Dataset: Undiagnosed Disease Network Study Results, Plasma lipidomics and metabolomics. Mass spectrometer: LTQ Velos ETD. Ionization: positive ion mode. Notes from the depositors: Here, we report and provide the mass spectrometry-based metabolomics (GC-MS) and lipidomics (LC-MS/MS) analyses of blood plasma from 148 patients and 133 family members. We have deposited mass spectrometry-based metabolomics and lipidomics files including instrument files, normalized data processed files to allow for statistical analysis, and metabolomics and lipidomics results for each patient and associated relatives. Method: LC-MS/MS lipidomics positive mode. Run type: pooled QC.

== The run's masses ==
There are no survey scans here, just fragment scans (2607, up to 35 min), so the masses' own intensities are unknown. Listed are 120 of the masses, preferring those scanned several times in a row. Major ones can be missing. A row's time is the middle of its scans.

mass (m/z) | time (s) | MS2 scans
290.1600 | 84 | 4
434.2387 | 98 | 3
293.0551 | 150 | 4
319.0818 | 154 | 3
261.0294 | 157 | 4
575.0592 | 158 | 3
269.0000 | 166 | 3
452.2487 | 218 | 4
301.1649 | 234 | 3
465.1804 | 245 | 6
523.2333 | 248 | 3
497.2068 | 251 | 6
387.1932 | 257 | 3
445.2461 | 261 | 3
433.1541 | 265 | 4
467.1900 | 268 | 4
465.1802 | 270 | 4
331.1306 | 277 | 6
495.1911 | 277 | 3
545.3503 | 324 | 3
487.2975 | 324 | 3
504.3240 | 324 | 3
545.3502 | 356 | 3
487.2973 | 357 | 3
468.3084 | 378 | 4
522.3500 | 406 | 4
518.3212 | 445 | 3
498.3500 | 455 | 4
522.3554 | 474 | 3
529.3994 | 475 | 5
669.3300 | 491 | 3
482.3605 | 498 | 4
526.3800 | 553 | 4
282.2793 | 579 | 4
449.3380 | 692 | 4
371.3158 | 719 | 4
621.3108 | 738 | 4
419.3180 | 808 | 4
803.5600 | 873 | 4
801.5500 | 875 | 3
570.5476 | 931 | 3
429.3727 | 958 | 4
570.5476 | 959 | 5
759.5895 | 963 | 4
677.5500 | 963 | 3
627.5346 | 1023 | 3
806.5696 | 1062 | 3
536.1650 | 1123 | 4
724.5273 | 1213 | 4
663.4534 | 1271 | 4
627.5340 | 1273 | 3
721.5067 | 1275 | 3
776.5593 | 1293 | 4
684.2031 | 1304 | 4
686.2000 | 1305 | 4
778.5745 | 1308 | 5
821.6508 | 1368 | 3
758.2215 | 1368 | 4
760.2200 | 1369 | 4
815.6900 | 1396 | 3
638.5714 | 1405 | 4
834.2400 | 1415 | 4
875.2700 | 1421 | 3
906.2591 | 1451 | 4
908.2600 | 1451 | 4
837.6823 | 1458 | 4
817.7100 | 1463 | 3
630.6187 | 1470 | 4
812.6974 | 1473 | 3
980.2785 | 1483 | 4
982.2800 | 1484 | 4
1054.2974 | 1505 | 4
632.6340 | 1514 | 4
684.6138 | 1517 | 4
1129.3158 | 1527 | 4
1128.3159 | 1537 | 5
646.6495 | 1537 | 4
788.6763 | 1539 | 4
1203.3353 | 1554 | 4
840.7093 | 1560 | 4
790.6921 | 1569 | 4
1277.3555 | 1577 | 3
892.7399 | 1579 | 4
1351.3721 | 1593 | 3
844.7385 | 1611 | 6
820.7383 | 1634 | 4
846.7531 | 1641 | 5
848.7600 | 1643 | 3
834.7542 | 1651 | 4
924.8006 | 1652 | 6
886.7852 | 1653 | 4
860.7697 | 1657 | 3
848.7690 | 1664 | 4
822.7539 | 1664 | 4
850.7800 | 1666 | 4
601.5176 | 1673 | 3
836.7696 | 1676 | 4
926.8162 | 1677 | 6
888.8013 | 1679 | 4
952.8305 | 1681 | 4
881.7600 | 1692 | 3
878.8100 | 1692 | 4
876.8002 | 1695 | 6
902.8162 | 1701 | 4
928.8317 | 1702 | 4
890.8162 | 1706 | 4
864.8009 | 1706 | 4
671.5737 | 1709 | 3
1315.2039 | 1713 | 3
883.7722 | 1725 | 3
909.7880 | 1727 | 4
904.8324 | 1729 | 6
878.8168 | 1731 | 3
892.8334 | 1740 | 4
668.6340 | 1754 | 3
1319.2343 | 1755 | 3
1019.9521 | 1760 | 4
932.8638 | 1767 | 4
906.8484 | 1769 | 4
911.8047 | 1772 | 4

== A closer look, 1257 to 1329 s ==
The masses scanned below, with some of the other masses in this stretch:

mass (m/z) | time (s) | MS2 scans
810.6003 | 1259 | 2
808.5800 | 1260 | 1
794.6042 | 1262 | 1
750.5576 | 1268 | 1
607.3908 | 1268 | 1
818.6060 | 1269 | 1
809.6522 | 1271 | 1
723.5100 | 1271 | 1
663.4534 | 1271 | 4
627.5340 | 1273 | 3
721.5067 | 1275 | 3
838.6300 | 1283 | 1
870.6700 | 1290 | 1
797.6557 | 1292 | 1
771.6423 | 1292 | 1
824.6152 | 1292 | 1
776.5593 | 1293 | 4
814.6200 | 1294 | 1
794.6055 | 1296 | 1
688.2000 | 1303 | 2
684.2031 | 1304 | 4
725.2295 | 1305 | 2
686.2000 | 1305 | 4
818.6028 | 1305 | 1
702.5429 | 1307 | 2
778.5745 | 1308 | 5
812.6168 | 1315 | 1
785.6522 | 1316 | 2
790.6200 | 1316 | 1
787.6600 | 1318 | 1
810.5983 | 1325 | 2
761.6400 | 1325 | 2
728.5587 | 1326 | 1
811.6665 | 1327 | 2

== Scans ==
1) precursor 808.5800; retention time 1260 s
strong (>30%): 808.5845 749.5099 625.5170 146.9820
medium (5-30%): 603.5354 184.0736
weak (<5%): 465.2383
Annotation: Ion formula probably C44H84NNaO8P+. Estimated probability 0.64.
Peak formulas, by exact mass:
- 808.5845: C44H84NNaO8P+ (precursor)
- 749.5099: C41H75NaO8P+ (loss of C3H9N)
- 146.9820: C2H5NaO4P+

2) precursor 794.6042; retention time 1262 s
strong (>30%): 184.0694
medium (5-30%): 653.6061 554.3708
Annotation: Ion formula probably C46H85NO7P+.

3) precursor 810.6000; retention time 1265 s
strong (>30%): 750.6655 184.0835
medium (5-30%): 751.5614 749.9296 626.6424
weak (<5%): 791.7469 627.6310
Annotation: Ion formula probably C46H85NO8P+. A better scan would help confirm this. Some main peaks are unassigned, so the spectrum may be mixed.

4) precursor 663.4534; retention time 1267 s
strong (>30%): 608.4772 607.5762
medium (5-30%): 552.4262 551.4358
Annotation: Ion formula C42H64O4P+; adduct and structure open. A better scan would help confirm this.

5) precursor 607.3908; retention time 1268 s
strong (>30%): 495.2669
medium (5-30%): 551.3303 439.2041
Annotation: Likely formula C38H55O4P ([M+H]+, ion C38H56O4P+). Estimated probability 0.88.
Peak formulas, by exact mass:
- 551.3303: C34H48O4P+ (loss of C4H8)
- 495.2669: C30H40O4P+ (loss of C8H16)
- 439.2041: C26H32O4P+ (loss of C12H24)
Candidates for C38H55O4P [M+H]+, with the chance of each:
- CC(C)(C)c1ccc(OP(=O)(Oc2ccc(C(C)(C)C)cc2C(C)(C)C)Oc2ccc(C(C)(C)C)cc2C(C)(C)C)cc1 (in silico): 16%
- (2-tert-butylphenyl) bis(2,4-ditert-butylphenyl) phosphate, CC(C)(C)c1ccc(OP(=O)(Oc2ccccc2C(C)(C)C)Oc2ccc(C(C)(C)C)cc2C(C)(C)C)c(C(C)(C)C)c1: 4%
- other: 80%

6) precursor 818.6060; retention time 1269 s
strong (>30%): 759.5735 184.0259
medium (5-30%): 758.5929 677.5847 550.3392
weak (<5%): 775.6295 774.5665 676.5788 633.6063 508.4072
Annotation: Ion formula probably C48H85NO7P+. A better scan would help confirm this. Some main peaks are unassigned, so the spectrum may be mixed.

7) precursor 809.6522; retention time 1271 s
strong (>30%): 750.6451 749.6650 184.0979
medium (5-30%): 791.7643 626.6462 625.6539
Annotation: Ion formula probably C47H90N2O6P+. A better scan would help confirm this.

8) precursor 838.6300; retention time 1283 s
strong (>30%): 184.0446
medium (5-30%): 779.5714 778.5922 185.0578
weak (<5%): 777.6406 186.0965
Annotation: Ion formula probably C48H89NO8P+. A better scan would help confirm this.

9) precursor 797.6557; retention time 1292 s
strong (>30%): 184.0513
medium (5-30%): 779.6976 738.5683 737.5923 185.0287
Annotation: A weak lead: SM 41:3;O2, C46H89N2O6P, [M+H]+. A better scan would help confirm this. Estimated probability 0.63.
Peak formulas, by exact mass:
- 184.0513: C12H8O2+•

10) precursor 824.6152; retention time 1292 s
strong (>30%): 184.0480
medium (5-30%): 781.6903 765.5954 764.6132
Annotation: Ion formula probably C47H87NO8P+. A better scan would help confirm this.

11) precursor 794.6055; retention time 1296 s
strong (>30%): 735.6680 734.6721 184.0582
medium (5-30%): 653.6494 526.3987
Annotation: Ion formula probably C46H85NO7P+.

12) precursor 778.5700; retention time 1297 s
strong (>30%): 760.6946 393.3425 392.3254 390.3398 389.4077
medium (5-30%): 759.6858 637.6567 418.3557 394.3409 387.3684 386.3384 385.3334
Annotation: Ion formula C45H81NO7P+; adduct and structure open. A better scan would help confirm this.

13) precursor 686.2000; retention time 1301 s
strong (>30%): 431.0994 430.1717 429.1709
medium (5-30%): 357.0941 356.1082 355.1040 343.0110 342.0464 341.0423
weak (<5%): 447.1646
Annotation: Likely siloxane background ion. A better scan would help confirm this. Estimated probability 0.93.

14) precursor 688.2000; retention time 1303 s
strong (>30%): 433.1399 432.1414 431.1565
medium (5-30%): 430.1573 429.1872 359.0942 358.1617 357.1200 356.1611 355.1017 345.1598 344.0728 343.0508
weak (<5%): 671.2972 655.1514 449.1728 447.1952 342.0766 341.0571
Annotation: Candidate ion formulas, none certain: C34H35NNaO13+, score 0.08.

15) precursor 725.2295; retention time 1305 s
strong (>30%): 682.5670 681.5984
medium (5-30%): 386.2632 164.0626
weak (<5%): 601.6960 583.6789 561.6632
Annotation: Ion formula probably C33H41O18+. A better scan would help confirm this. Some main peaks are unassigned, so the spectrum may be mixed.

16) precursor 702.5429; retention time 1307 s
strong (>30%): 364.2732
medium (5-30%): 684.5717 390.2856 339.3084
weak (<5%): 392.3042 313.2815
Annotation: Ion formula C39H77NO7P+; adduct and structure open. A better scan would help confirm this. Estimated probability 0.97.

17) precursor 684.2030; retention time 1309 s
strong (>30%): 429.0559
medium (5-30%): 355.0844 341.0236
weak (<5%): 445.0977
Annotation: Likely siloxane background ion. A better scan would help confirm this. Estimated probability 0.93.

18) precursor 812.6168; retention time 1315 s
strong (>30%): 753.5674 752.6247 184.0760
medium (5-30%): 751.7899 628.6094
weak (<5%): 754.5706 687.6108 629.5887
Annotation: Ion formula C46H87NO8P+; adduct and structure open.

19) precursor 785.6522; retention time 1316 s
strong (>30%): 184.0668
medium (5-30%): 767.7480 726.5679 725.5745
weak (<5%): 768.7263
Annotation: Ion formula probably C45H90N2O6P+. Some main peaks are unassigned, so the spectrum may be mixed.

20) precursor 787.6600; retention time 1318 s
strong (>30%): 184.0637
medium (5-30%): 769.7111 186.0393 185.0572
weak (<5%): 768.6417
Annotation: A weak lead: SM 40:2;O2, C45H89N2O6P, [M+H]+. What was isolated is the M+2 isotope of that ion. Estimated probability 0.62.

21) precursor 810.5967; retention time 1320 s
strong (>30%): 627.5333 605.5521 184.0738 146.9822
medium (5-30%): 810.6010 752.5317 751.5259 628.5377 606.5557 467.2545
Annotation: Ion formula C44H86NNaO8P+; adduct and structure open. A better scan would help confirm this. Estimated probability 0.92.
Peak formulas, by exact mass:
- 810.6010: C44H86NNaO8P+ (precursor)
- 751.5259: C41H77NaO8P+ (loss of C3H9N)
- 605.5521: C39H73O4+
- 467.2545: C23H41NaO6P+
- 146.9822: C2H5NaO4P+

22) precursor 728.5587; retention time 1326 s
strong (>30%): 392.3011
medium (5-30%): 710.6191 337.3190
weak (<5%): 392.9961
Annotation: Ion formula C41H79NO7P+; adduct and structure open.

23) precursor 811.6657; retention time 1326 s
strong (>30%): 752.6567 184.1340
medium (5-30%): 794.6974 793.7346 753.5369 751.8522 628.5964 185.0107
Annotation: Probably SM 42:3;O2, C47H91N2O6P, as [M+H]+. A better scan would help confirm this. Estimated probability 0.76.
Peak formulas, by exact mass:
- 185.0107: C6H6N2O3P+
- 184.1340: C10H18NO2+

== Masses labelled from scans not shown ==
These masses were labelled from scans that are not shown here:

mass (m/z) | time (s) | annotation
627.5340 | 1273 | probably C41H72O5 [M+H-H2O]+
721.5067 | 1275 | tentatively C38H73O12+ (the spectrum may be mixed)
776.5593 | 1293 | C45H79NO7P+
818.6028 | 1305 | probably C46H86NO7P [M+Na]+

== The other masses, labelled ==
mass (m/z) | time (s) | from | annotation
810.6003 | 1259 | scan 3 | tentatively C46H85NO8P+ (the spectrum may be mixed)
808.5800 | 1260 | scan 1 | tentatively C44H84NNaO8P+
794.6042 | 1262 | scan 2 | tentatively C46H85NO7P+
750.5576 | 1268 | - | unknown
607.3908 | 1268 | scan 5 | probably C38H55O4P [M+H]+
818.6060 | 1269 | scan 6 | tentatively C48H85NO7P+ (the spectrum may be mixed)
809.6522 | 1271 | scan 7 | tentatively C47H90N2O6P+
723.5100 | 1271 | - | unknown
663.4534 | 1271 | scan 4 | probably C42H64O4P+
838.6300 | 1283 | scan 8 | tentatively C48H89NO8P+
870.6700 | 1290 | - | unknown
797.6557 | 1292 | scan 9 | tentatively SM 41:3;O2, C46H89N2O6P [M+H]+
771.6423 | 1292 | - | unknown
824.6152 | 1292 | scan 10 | tentatively C47H87NO8P+
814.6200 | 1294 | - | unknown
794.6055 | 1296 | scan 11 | tentatively C46H85NO7P+
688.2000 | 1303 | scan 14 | unknown
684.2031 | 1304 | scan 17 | probably a siloxane background ion
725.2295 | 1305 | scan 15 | tentatively C33H41O18+ (the spectrum may be mixed)
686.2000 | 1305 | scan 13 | probably a siloxane background ion
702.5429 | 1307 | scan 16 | probably C39H77NO7P+
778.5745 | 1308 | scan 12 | probably C45H81NO7P+
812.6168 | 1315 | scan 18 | probably C46H87NO8P+
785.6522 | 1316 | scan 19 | tentatively C45H90N2O6P+ (the spectrum may be mixed)
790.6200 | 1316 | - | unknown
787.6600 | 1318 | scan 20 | perhaps an isotope peak of C45H90N2O6P+
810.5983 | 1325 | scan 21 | probably C44H86NNaO8P+
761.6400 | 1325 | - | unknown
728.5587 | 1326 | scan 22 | probably C41H79NO7P+
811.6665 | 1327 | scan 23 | likely SM 42:3;O2, C47H91N2O6P [M+H]+